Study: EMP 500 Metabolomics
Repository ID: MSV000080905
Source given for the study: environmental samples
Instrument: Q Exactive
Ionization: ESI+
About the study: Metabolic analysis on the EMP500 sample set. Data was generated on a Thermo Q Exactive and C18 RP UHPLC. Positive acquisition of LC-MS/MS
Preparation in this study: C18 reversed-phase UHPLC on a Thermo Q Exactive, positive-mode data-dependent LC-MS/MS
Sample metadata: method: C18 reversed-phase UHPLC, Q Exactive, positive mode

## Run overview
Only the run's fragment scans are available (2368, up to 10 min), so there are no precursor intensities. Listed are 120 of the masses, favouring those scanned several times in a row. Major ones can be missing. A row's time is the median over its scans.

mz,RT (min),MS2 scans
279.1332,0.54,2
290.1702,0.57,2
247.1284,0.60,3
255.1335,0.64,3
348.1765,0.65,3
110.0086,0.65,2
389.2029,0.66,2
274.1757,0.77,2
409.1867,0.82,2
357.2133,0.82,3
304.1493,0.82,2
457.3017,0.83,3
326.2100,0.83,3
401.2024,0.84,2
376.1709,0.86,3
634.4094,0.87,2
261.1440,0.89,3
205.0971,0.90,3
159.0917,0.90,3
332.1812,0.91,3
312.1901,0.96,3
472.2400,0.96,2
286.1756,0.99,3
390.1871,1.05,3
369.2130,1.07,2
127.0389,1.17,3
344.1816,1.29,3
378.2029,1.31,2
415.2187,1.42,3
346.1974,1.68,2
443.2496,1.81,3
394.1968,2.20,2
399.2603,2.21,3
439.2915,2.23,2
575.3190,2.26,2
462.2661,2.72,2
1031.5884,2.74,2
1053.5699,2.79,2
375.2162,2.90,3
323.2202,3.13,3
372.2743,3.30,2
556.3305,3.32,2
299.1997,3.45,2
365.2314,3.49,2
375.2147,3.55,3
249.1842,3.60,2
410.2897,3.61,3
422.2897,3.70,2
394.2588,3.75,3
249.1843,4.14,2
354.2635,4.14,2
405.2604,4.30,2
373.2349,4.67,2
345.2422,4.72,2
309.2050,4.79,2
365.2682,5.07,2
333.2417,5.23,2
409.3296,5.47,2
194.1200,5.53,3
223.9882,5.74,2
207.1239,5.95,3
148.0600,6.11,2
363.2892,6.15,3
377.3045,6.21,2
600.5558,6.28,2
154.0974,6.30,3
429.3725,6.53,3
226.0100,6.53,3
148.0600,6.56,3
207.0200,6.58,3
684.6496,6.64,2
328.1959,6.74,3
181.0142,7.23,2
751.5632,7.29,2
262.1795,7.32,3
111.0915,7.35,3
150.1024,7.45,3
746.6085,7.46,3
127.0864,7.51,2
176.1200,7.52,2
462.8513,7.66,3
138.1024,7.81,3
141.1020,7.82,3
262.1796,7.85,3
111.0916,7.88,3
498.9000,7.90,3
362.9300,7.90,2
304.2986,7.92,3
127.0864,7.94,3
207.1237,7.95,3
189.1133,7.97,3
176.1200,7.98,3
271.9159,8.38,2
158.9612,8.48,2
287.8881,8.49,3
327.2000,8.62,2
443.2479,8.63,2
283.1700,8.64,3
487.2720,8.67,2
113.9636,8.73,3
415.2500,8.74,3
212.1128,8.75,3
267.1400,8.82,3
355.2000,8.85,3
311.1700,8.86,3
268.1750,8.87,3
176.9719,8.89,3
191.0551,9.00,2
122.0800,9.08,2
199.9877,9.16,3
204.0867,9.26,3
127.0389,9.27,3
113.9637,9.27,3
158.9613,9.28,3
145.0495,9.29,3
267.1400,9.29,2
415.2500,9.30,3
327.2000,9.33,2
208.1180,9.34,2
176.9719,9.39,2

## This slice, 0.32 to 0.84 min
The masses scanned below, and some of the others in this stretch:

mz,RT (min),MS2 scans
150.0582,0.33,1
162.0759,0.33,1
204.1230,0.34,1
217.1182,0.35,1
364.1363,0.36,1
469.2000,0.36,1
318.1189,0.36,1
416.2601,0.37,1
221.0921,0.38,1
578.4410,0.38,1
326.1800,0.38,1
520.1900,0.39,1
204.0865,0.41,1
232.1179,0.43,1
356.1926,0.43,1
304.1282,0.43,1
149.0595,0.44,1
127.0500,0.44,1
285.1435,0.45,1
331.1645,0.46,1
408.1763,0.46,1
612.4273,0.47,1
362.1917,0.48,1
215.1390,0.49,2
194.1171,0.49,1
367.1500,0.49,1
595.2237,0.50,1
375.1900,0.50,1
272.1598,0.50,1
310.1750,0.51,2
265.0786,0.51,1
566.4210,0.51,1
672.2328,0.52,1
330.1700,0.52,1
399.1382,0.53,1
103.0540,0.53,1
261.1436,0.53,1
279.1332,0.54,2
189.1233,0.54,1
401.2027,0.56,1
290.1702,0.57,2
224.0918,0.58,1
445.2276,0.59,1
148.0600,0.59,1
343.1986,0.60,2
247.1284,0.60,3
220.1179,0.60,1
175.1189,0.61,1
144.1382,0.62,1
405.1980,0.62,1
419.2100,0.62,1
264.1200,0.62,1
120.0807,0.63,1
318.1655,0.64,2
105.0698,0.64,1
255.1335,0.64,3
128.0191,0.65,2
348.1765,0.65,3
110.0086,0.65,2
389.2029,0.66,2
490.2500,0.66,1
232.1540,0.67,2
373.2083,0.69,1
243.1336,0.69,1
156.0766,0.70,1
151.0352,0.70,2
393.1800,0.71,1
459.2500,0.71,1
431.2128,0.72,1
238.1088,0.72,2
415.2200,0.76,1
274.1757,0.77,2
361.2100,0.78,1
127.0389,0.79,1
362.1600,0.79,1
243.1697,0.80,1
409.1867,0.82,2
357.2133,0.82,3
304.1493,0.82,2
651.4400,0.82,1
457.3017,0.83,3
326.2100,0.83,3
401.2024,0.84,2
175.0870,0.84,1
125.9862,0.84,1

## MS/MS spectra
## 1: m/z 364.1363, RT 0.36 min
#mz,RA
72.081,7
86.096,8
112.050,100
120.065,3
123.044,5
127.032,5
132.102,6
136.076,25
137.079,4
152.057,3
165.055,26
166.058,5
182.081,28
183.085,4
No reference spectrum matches. Candidate ion formulas, none certain: C14H18N7O5+ 0.16. Fragments with one fitting formula: 136.076 C8H10NO+, 132.102 C6H14NO2+, 123.044 C7H7O2+, 112.050 C4H6N3O+, 86.096 C5H12N+, 72.081 C4H10N+. Possible markers: 136.076 (tyrosine immonium).

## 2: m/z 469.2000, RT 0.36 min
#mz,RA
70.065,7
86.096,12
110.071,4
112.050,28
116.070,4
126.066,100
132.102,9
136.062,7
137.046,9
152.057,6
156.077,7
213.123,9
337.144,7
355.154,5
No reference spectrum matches. No formula scored well. Fragments with one fitting formula: 137.046 C5H5N4O+, 136.062 C5H6N5+, 132.102 C6H14NO2+, 126.066 C5H8N3O+, 112.050 C4H6N3O+, 86.096 C5H12N+, 70.065 C4H8N+.

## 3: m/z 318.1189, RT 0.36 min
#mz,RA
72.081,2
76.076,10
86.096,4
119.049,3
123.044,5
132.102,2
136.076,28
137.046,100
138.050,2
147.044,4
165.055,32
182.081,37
Ion formula probably C13H20NO8+. This scan alone may not settle the call. Confidence 0.84.
Assigned peaks:
  m/z 76.076 C3H10NO+
  m/z 123.044 C7H7O2+
  m/z 136.076 C8H10NO+
  m/z 147.044 C9H7O2+
  m/z 165.055 C9H9O3+
  m/z 182.081 C9H12NO3+

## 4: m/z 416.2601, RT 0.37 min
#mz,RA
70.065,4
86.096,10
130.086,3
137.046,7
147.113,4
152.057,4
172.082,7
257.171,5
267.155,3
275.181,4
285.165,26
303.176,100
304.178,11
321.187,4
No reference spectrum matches. No formula scored well. Fragments with one fitting formula: 137.046 C5H5N4O+, 86.096 C5H12N+.

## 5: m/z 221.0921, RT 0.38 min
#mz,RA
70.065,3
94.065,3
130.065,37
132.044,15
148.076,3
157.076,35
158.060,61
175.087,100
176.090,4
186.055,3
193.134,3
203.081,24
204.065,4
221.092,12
Tentatively Oxindolylalanine, NC(CC1C(=O)Nc2ccccc21)C(=O)O (C11H12N2O3, [M+H]+). Confidence 0.64. Likely class: Indoles and derivatives.
Structure candidates for C11H12N2O3 [M+H]+, most likely first:
  Oxindolylalanine, NC(CC1C(=O)Nc2ccccc21)C(=O)O (64%)
  O=C(O)C1CC2c3ccccc3NOC2N1 (4%)
  2-(3-amino-2-oxo-3,4-dihydro-1H-quinolin-4-yl)acetic acid, NC1C(=O)Nc2ccccc2C1CC(=O)O (4%)
  O=C(O)C1CC2(O)c3ccccc3NC2N1 (3%)
  not listed (25%)
Assigned peaks:
  m/z 130.065 C9H8N+ loss of C2H5NO3
  m/z 132.044 C8H6NO+ loss of C3H7NO2
  m/z 157.076 C10H9N2+ loss of CH2O2 + H2O
  m/z 158.060 C10H8NO+ loss of CH5NO2
  m/z 175.087 C10H11N2O+ loss of CH2O2
  m/z 203.081 C11H11N2O2+ loss of H2O
  m/z 221.092 C11H13N2O3+ (precursor)

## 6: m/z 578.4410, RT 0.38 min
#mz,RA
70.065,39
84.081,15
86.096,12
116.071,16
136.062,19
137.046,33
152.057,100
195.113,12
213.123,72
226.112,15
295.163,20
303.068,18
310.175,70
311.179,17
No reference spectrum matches. No formula scored well. Fragments with one fitting formula: 137.046 C5H5N4O+, 136.062 C5H6N5+, 116.071 C5H10NO2+, 86.096 C5H12N+, 84.081 C5H10N+, 70.065 C4H8N+. Possible markers: 136.062 (protonated adenine), 84.081 (lysine or pipecolate immonium), 70.065 (proline immonium).

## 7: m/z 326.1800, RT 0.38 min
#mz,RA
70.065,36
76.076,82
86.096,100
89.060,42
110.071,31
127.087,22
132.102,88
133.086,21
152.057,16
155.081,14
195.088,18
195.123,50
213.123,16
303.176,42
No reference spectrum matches. Candidate ion formulas, none certain: C13H28NO8+ 0.31. Fragments with one fitting formula: 155.081 C7H11N2O2+, 133.086 C6H13O3+, 132.102 C6H14NO2+, 127.087 C6H11N2O+, 110.071 C5H8N3+, 89.060 C4H9O2+, 86.096 C5H12N+, 76.076 C3H10NO+, 70.065 C4H8N+. Possible markers: 133.086 (polyethylene glycol unit), 110.071 (histidine immonium), 89.060 (polyethylene glycol unit).

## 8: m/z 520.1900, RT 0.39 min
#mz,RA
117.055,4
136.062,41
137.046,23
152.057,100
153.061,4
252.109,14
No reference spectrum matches. No formula scored well. Fragments with one fitting formula: 137.046 C5H5N4O+, 136.062 C5H6N5+. Possible markers: 136.062 (protonated adenine).

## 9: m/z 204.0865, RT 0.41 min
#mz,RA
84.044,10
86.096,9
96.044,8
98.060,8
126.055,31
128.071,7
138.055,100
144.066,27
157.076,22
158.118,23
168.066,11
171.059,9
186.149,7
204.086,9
Likely N-acetylglucosamine, CC(=O)NC1C(O)OC(CO)C(O)C1O or a close isomer (C8H15NO6, [M+H-H2O]+). Confidence 0.72.
Structure candidates for C8H15NO6 [M+H-H2O]+, most likely first:
  N-acetylglucosamine, CC(=O)NC1C(O)OC(CO)C(O)C1O (41%)
  N-Acetyl-D-Mannosamine, CC(=O)NC(C=O)C(O)C(O)C(O)CO (5%)
  CC(=O)NC1C(O)C(O)OC(CO)C1O (4%)
  not listed (50%)
Assigned peaks:
  m/z 84.044 C4H6NO+
  m/z 86.096 C5H12N+
  m/z 96.044 C5H6NO+
  m/z 98.060 C5H8NO+
  m/z 126.055 C6H8NO2+ loss of C2H6O3
  m/z 128.071 C6H10NO2+ loss of C2H4O3
  m/z 138.055 C7H8NO2+
  m/z 144.066 C6H10NO3+ loss of C2H4O2
  m/z 168.066 C8H10NO3+ loss of 2 H2O
  m/z 204.086 C8H14NO5+ (precursor)

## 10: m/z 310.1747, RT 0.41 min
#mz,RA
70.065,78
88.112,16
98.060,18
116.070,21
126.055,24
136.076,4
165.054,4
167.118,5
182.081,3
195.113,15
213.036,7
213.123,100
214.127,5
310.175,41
Likely Pro-Pro-Pro, O=C(O)C1CCCN1C(=O)C1CCCN1C(=O)C1CCCN1 or a close isomer (C15H23N3O4, [M+H]+). Confidence 0.77.
Assigned peaks:
  m/z 70.065 C4H8N+
  m/z 88.112 C5H14N+
  m/z 98.060 C5H8NO+
  m/z 116.070 C5H10NO2+
  m/z 126.055 C6H8NO2+
  m/z 136.076 C8H10NO+
  m/z 167.118 C9H15N2O+
  m/z 195.113 C10H15N2O2+
  m/z 213.123 C10H17N2O3+ loss of C5H7NO
  m/z 310.175 C15H24N3O4+ (precursor)

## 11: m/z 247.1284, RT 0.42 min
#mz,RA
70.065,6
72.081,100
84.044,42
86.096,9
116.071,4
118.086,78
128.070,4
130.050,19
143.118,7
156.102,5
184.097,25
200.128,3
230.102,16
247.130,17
Tentatively gamma-glutamylvaline, CC(C)C(NC(=O)CCC(N)C(=O)O)C(=O)O (C10H18N2O5, [M+H]+). Confidence 0.70.
Structure candidates for C10H18N2O5 [M+H]+, most likely first:
  gamma-glutamylvaline, CC(C)C(NC(=O)CCC(N)C(=O)O)C(=O)O (70%)
  2-amino-5-[[(1S)-1-carboxybutyl]amino]-5-oxopentanoic acid, CCCC(NC(=O)CCC(N)C(=O)O)C(=O)O (4%)
  not listed (26%)
Assigned peaks:
  m/z 70.065 C4H8N+
  m/z 72.081 C4H10N+
  m/z 84.044 C4H6NO+
  m/z 86.096 C5H12N+
  m/z 116.071 C5H10NO2+
  m/z 118.086 C5H12NO2+
  m/z 130.050 C5H8NO3+
  m/z 143.118 C7H15N2O+
  m/z 156.102 C8H14NO2+ loss of C2H5NO3
  m/z 184.097 C9H14NO3+ loss of CH5NO2
  m/z 230.102 C10H16NO5+ loss of NH3
  m/z 247.130 C10H19N2O5+ (precursor)

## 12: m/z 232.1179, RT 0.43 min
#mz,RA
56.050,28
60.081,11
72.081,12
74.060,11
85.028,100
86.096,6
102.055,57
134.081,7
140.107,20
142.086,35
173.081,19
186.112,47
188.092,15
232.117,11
Ion C10H18NO5+, likely [M+H]+ of C10H17NO5; structure open. This scan alone may not settle the call. Confidence 0.91.
Assigned peaks:
  m/z 56.050 C3H6N+
  m/z 60.081 C3H10N+
  m/z 72.081 C4H10N+
  m/z 74.060 C3H8NO+
  m/z 85.028 C4H5O2+
  m/z 86.096 C5H12N+
  m/z 102.055 C4H8NO2+
  m/z 134.081 C5H12NO3+ loss of C5H6O2
  m/z 140.107 C8H14NO+ loss of C2H4O4
  m/z 142.086 C7H12NO2+ loss of C3H6O3
  m/z 173.081 C8H13O4+ loss of C2H5NO
  m/z 186.112 C9H16NO3+ loss of CH2O2
  m/z 188.092 C8H14NO4+ loss of C2H4O
  m/z 232.117 C10H18NO5+ (precursor)

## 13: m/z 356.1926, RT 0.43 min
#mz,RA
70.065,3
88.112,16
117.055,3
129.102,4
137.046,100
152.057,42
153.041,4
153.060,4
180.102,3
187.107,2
Ion formula probably C15H26N5O5+. Another ion of the same compound would help confirm this. Confidence 0.51.
Assigned peaks:
  m/z 88.112 C5H14N+
  m/z 137.046 C5H5N4O+
  m/z 152.057 C5H6N5O+

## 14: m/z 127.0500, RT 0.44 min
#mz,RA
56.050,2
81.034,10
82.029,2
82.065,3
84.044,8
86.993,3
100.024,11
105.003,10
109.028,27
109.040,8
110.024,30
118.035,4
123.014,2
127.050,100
Likely Thymine, Cc1cnc(O)nc1O (C5H6N2O2, [M+H]+).

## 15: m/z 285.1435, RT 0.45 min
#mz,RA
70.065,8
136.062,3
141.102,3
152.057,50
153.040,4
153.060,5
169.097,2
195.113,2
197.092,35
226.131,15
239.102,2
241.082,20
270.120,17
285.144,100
Likely Palythene, CC=CNC1=C(OC)C(=NCC(=O)O)CC(O)(CO)C1 (C13H20N2O5, [M+H]+). Confidence 0.79.
Structure candidates for C13H20N2O5 [M+H]+, most likely first:
  Palythene, CC=CNC1=C(OC)C(=NCC(=O)O)CC(O)(CO)C1 (79%)
  not listed (21%)
Assigned peaks:
  m/z 70.065 C4H8N+
  m/z 141.102 C7H13N2O+
  m/z 169.097 C8H13N2O2+
  m/z 195.113 C10H15N2O2+ loss of C3H6O3
  m/z 197.092 C9H13N2O3+ loss of C4H8O2
  m/z 226.131 C11H18N2O3+•
  m/z 241.082 C10H13N2O5+ loss of C3H8
  m/z 270.120 C12H18N2O5+•
  m/z 285.144 C13H21N2O5+ (precursor)

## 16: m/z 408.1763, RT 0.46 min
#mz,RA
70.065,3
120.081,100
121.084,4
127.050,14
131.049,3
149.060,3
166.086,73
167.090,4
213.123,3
Ion C19H26N3O7+, likely [M+H]+ of C19H25N3O7; structure open. Confidence 0.77.
Assigned peaks:
  m/z 120.081 C8H10N+
  m/z 127.050 C5H7N2O2+
  m/z 166.086 C9H12NO2+

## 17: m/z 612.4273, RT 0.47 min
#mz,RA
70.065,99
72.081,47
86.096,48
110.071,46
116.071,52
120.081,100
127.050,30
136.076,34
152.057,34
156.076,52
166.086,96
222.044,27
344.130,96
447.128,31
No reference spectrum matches. No formula scored well. Fragments with one fitting formula: 156.076 C6H10N3O2+, 136.076 C8H10NO+, 127.050 C5H7N2O2+, 120.081 C8H10N+, 116.071 C5H10NO2+, 110.071 C5H8N3+, 86.096 C5H12N+, 72.081 C4H10N+, 70.065 C4H8N+. Possible markers: 136.076 (tyrosine immonium), 120.081 (phenylalanine immonium), 110.071 (histidine immonium).

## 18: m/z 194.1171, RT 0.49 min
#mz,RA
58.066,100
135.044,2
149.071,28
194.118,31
Ion C11H16NO2+, likely [M+H]+ of C11H15NO2; structure open. Confidence 0.78.
Structure candidates for C11H15NO2 [M+H]+, most likely first:
  3-(dimethylamino)-1-(4-hydroxyphenyl)propan-1-one, CN(C)CCC(=O)c1ccc(O)cc1 (11%)
  3-(dimethylamino)-1-(2-hydroxyphenyl)propan-1-one, CN(C)CCC(=O)c1ccccc1O (6%)
  not listed (83%)
Assigned peaks:
  m/z 58.066 C3H8N+
  m/z 194.118 C11H16NO2+ (precursor)

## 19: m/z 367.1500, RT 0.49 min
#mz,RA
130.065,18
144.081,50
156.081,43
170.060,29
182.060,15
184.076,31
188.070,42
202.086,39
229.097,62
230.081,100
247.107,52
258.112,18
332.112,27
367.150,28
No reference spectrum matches. Candidate ion formulas, none certain: C17H23N2O7+ 0.82. Top candidate: [M+H]+ of C17H22N2O7. Under C17H23N2O7+: peaks explained: 332.112 C17H18NO6+, 258.112 C15H16NO3+, 247.107 C13H15N2O3+, 230.081 C13H12NO3+, 229.097 C13H13N2O2+, 202.086 C12H12NO2+, 188.070 C11H10NO2+, 184.076 C12H10NO+, 182.060 C12H8NO+, 170.060 C11H8NO+, 156.081 C11H10N+, 144.081 C10H10N+, 130.065 C9H8N+. Mass differences fit H2O + NH3 to 332.112.

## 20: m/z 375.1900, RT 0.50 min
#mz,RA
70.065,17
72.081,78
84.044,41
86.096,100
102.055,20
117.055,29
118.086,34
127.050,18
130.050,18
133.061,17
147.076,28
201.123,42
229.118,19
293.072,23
Ion formula probably C20H27N2O5+. This scan alone may not settle the call. Confidence 0.64.
Assigned peaks:
  m/z 70.065 C4H8N+
  m/z 72.081 C4H10N+
  m/z 84.044 C4H6NO+
  m/z 86.096 C5H12N+
  m/z 102.055 C4H8NO2+
  m/z 117.055 C5H9O3+
  m/z 118.086 C5H12NO2+
  m/z 127.050 C5H7N2O2+
  m/z 130.050 C5H8NO3+
  m/z 133.061 C4H9N2O3+
  m/z 147.076 C5H11N2O3+
  m/z 201.123 C9H17N2O3+
  m/z 229.118 C10H17N2O4+

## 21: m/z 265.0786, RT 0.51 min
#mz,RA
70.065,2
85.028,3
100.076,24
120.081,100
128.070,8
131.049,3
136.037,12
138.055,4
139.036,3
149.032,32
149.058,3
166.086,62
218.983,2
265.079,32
Likely Thymidine, Cc1cn(C2CC(O)C(CO)O2)c(=O)[nH]c1=O (C10H14N2O5, [M+Na]+). Confidence 0.78. Likely class: Pyrimidine nucleosides.
Structure candidates for C10H14N2O5 [M+Na]+, most likely first:
  Thymidine, Cc1cn(C2CC(O)C(CO)O2)c(=O)[nH]c1=O (78%)
  not listed (22%)
Assigned peaks:
  m/z 100.076 C5H10NO+
  m/z 120.081 C8H10N+
  m/z 128.070 C6H10NO2+
  m/z 136.037 C5H7NNaO2+
  m/z 138.055 C7H8NO2+
  m/z 149.032 C5H6N2NaO2+
  m/z 166.086 C9H12NO2+ loss of CH2NNaO3
  m/z 265.079 C10H14N2NaO5+ (precursor)

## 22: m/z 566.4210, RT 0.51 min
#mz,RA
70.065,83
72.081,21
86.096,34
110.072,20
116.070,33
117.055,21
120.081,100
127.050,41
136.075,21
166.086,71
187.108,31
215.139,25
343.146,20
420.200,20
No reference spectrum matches. No formula scored well. Fragments with one fitting formula: 127.050 C5H7N2O2+, 120.081 C8H10N+, 117.055 C5H9O3+, 116.070 C5H10NO2+, 86.096 C5H12N+, 72.081 C4H10N+, 70.065 C4H8N+. Possible markers: 120.081 (phenylalanine immonium), 86.096 (leucine or isoleucine immonium), 70.065 (proline immonium).

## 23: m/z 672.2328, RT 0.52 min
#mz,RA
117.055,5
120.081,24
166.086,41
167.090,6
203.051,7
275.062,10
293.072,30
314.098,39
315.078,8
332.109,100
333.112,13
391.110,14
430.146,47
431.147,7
Ion formula probably C26H42NO19+. Confidence 0.57.
Assigned peaks:
  m/z 117.055 C5H9O3+
  m/z 120.081 C8H10N+
  m/z 166.086 C9H12NO2+
  m/z 275.062 C7H15O11+
  m/z 293.072 C7H17O12+
  m/z 332.109 C14H20O9+•
  m/z 391.110 C12H23O14+
  m/z 430.146 C19H26O11+•

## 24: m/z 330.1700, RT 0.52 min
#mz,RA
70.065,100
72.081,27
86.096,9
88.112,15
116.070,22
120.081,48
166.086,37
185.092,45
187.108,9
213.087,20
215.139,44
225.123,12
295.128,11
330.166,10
Ion formula probably C19H24NO4+. Another ion of the same compound would help confirm this. Confidence 0.52.
Assigned peaks:
  m/z 70.065 C4H8N+
  m/z 72.081 C4H10N+
  m/z 86.096 C5H12N+
  m/z 88.112 C5H14N+
  m/z 116.070 C5H10NO2+
  m/z 120.081 C8H10N+
  m/z 166.086 C9H12NO2+

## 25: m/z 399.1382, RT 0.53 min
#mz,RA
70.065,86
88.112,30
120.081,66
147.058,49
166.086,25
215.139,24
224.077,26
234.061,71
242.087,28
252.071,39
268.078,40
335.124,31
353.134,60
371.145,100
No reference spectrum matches. Candidate ion formulas, none certain: C17H23N2O9+ 0.70. Top candidate: [M+H]+ of C17H22N2O9. Under C17H23N2O9+: assigned product ions: 371.145 C16H23N2O8+, 353.134 C16H21N2O7+, 335.124 C16H19N2O6+, 252.071 C8H14NO8+, 242.087 C7H16NO8+, 234.061 C8H12NO7+, 224.077 C7H14NO7+, 215.139 C10H19N2O3+, 166.086 C9H12NO2+, 120.081 C8H10N+, 88.112 C5H14N+, 70.065 C4H8N+. Mass differences fit CO to 371.145, CH2O2 to 353.134, CH2O2 + H2O to 335.124.

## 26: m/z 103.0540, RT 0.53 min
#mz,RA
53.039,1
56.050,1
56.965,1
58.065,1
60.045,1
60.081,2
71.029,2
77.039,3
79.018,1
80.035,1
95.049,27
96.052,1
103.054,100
Ion formula C8H7+; adduct and structure open. Possibly formed in the source.

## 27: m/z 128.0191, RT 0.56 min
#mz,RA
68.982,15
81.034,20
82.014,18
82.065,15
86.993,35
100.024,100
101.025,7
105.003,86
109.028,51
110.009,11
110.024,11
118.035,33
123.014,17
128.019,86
Likely magnesium adduct ion: MgC3H6NO3+. Confidence 0.73.

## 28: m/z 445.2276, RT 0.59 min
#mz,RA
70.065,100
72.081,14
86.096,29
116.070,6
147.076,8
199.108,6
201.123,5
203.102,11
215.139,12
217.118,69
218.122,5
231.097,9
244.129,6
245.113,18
Ion formula probably C19H33N4O8+. Confidence 0.76.
Assigned peaks:
  m/z 70.065 C4H8N+
  m/z 72.081 C4H10N+
  m/z 86.096 C5H12N+
  m/z 116.070 C5H10NO2+
  m/z 147.076 C5H11N2O3+
  m/z 199.108 C9H15N2O3+
  m/z 201.123 C9H17N2O3+
  m/z 203.102 C8H15N2O4+
  m/z 215.139 C10H19N2O3+
  m/z 217.118 C9H17N2O4+
  m/z 231.097 C9H15N2O5+
  m/z 244.129 C10H18N3O4+
  m/z 245.113 C10H17N2O5+

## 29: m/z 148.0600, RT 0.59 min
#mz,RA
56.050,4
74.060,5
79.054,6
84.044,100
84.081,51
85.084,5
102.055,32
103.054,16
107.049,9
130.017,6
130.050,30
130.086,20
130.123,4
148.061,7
Likely glutamic acid, NC(CCC(=O)O)C(=O)O or a close isomer (C5H9NO4, [M+H]+). Confidence 0.72.
Structure candidates for C5H9NO4 [M+H]+, most likely first:
  glutamic acid, NC(CCC(=O)O)C(=O)O (48%)
  not listed (52%)
Assigned peaks:
  m/z 74.060 C3H8NO+ loss of C2H2O3
  m/z 84.044 C4H6NO+ loss of CH2O2 + H2O
  m/z 102.055 C4H8NO2+ loss of CH2O2
  m/z 130.050 C5H8NO3+ loss of H2O
  m/z 148.061 C5H10NO4+ (precursor)

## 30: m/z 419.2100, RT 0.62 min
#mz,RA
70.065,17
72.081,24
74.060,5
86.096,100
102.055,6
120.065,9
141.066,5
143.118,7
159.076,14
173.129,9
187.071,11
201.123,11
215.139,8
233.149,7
Ion formula probably C17H31N4O8+. Confidence 0.78.
Assigned peaks:
  m/z 70.065 C4H8N+
  m/z 72.081 C4H10N+
  m/z 74.060 C3H8NO+
  m/z 86.096 C5H12N+
  m/z 102.055 C4H8NO2+
  m/z 120.065 C4H10NO3+
  m/z 141.066 C6H9N2O2+
  m/z 143.118 C7H15N2O+
  m/z 159.076 C6H11N2O3+
  m/z 173.129 C8H17N2O2+
  m/z 187.071 C7H11N2O4+
  m/z 201.123 C9H17N2O3+
  m/z 215.139 C10H19N2O3+
  m/z 233.149 C10H21N2O4+

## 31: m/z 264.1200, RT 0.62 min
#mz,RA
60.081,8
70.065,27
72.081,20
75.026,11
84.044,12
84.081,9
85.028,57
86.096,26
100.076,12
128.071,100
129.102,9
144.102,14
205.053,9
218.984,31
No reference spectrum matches. No formula scored well. Fragments with one fitting formula: 144.102 C7H14NO2+, 129.102 C6H13N2O+, 128.071 C6H10NO2+, 100.076 C5H10NO+, 86.096 C5H12N+, 85.028 C4H5O2+, 84.081 C5H10N+, 84.044 C4H6NO+, 72.081 C4H10N+, 70.065 C4H8N+, 60.081 C3H10N+. Possible markers: 86.096 (leucine or isoleucine immonium), 85.028 (the acylcarnitine marker), 70.065 (proline immonium).

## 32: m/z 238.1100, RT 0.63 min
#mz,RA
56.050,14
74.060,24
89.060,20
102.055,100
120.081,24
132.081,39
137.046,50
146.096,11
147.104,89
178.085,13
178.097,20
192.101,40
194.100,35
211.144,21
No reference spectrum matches. No formula scored well. Fragments with one fitting formula: 146.096 C10H12N+, 132.081 C9H10N+, 120.081 C8H10N+, 102.055 C4H8NO2+, 89.060 C4H9O2+, 74.060 C3H8NO+, 56.050 C3H6N+. Possible markers: 120.081 (phenylalanine immonium), 89.060 (polyethylene glycol unit).

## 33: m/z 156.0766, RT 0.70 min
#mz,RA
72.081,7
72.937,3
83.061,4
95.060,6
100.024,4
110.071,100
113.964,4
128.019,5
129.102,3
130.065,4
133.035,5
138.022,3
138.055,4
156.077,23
Likely histidine, NC(Cc1c[nH]cn1)C(=O)O (C6H9N3O2, [M+H]+). Confidence 0.89.
Structure candidates for C6H9N3O2 [M+H]+, most likely first:
  histidine, NC(Cc1c[nH]cn1)C(=O)O (89%)
  not listed (11%)
Assigned peaks:
  m/z 72.081 C4H10N+ loss of C2N2O2
  m/z 95.060 C5H7N2+ loss of CH3NO2
  m/z 110.071 C5H8N3+ histidine immonium
  m/z 156.077 C6H10N3O2+ (precursor)

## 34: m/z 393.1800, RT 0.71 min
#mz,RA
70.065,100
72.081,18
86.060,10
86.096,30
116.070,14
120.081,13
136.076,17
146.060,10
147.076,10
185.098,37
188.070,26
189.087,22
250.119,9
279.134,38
Ion formula probably C15H29N4O6S+. This spectrum alone may not be enough to confirm it. Confidence 0.63.
Assigned peaks:
  m/z 70.065 C4H8N+
  m/z 72.081 C4H10N+
  m/z 86.060 C4H8NO+
  m/z 86.096 C5H12N+
  m/z 116.070 C5H10NO2+
  m/z 120.081 C8H10N+
  m/z 136.076 C8H10NO+
  m/z 146.060 C9H8NO+
  m/z 147.076 C5H11N2O3+
  m/z 188.070 C11H10NO2+
  m/z 189.087 C7H13N2O4+
  m/z 250.119 C12H16N3O3+
  m/z 279.134 C14H19N2O4+

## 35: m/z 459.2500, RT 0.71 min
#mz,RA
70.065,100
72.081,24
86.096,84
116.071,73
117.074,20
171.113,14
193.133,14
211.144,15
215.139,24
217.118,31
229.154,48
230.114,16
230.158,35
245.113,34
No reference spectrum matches. No formula scored well. Fragments with one fitting formula: 116.071 C5H10NO2+, 86.096 C5H12N+, 72.081 C4H10N+, 70.065 C4H8N+. Possible markers: 86.096 (leucine or isoleucine immonium), 70.065 (proline immonium).

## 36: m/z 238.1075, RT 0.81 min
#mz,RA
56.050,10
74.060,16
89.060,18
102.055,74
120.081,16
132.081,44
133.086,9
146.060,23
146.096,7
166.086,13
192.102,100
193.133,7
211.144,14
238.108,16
Ion C12H16NO4+, likely [M+H]+ of C12H15NO4; structure open. Confidence 0.95.
Structure candidates for C12H15NO4 [M+H]+, most likely first:
  N-lactoyl-phenylalanine, CC(O)C(=O)NC(Cc1ccccc1)C(=O)O (6%)
  2-[(2-methoxyacetyl)amino]-3-phenylpropanoic acid, COCC(=O)NC(Cc1ccccc1)C(=O)O (5%)
  1-carboxyethylphenylalanine, CC(NC(Cc1ccccc1)C(=O)O)C(=O)O (3%)
  not listed (86%)
Assigned peaks:
  m/z 56.050 C3H6N+
  m/z 74.060 C3H8NO+
  m/z 89.060 C4H9O2+
  m/z 102.055 C4H8NO2+
  m/z 120.081 C8H10N+
  m/z 132.081 C9H10N+
  m/z 146.060 C9H8NO+ loss of C3H8O3
  m/z 146.096 C10H12N+ loss of C2H4O4
  m/z 166.086 C9H12NO2+ loss of C3H4O2
  m/z 192.102 C11H14NO2+ loss of CH2O2
  m/z 238.108 C12H16NO4+ (precursor)

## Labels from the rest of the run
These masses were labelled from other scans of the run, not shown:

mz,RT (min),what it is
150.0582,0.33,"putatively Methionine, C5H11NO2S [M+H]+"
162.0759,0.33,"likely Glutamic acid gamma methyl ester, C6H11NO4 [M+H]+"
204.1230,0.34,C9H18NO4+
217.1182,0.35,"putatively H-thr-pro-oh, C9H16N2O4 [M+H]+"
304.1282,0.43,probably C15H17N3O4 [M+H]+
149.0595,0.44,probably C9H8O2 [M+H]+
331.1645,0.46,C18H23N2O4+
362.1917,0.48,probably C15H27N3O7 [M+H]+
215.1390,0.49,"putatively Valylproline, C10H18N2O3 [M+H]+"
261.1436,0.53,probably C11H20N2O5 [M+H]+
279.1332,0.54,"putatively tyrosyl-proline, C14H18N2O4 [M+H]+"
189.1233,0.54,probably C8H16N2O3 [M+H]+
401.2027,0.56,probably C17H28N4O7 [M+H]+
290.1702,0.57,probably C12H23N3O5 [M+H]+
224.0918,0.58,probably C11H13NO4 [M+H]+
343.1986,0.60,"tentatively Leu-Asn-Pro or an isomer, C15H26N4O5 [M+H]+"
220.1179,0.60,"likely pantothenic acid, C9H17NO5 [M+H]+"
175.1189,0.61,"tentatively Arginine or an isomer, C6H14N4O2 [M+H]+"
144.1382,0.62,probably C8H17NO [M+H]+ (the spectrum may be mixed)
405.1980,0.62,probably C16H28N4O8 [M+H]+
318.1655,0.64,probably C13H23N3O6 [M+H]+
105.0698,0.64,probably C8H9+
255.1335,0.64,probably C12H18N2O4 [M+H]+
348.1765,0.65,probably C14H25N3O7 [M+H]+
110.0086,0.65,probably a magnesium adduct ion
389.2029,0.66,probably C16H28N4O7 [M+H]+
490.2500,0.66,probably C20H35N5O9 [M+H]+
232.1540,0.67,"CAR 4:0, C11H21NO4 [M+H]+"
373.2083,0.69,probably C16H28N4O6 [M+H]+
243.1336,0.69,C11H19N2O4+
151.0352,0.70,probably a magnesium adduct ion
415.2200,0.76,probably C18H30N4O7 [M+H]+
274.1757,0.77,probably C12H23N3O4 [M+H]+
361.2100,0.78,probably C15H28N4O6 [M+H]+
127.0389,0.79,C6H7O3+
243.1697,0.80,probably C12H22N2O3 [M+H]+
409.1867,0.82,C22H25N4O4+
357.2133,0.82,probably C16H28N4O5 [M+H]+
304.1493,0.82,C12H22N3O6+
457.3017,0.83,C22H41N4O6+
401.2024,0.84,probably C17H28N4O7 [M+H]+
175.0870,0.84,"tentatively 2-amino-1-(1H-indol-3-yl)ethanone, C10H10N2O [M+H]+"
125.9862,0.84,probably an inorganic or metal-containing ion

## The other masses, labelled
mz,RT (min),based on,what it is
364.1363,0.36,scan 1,unassigned
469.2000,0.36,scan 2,unassigned
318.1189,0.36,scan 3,tentatively C13H20NO8+
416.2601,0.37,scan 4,unassigned
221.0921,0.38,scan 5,"tentatively Oxindolylalanine, C11H12N2O3 [M+H]+"
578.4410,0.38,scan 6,unassigned
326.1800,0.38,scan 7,unassigned
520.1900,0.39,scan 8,unassigned
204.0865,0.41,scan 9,"likely N-acetylglucosamine or an isomer, C8H15NO6 [M+H-H2O]+"
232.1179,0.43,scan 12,probably C10H17NO5 [M+H]+
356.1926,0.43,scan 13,tentatively C15H26N5O5+
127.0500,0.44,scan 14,"likely Thymine, C5H6N2O2 [M+H]+"
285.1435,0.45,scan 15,"likely Palythene, C13H20N2O5 [M+H]+"
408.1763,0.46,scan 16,probably C19H25N3O7 [M+H]+
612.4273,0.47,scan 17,unassigned
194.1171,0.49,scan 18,probably C11H15NO2 [M+H]+
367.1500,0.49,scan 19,unassigned
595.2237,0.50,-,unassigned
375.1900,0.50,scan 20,tentatively C20H27N2O5+
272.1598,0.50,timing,probably [M+H-H2O]+ of the molecule that gives 290.1702 (C12H23N3O5)
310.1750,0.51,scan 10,"likely Pro-Pro-Pro or an isomer, C15H23N3O4 [M+H]+"
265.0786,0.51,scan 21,"likely Thymidine, C10H14N2O5 [M+Na]+"
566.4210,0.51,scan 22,unassigned
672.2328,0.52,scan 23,tentatively C26H42NO19+
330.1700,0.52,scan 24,tentatively C19H24NO4+
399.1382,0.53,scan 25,unassigned
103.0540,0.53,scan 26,probably C8H7+
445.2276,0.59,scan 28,tentatively C19H33N4O8+
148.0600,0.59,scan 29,"likely glutamic acid or an isomer, C5H9NO4 [M+H]+"
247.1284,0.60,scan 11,"tentatively gamma-glutamylvaline, C10H18N2O5 [M+H]+"
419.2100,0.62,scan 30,tentatively C17H31N4O8+
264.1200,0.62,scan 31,unassigned
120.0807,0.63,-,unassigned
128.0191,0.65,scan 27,probably a magnesium adduct ion
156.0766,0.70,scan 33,"likely histidine, C6H9N3O2 [M+H]+"
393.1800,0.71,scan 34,tentatively C15H29N4O6S+
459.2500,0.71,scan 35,unassigned
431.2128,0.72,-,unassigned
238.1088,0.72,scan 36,probably C12H15NO4 [M+H]+
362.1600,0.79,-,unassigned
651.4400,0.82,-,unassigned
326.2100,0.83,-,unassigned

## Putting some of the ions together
- At 0.57 min, 2 masses probably come from one molecule, C12H23N3O5: 290.1702 [M+H]+ and 272.1598 [M+H-H2O]+.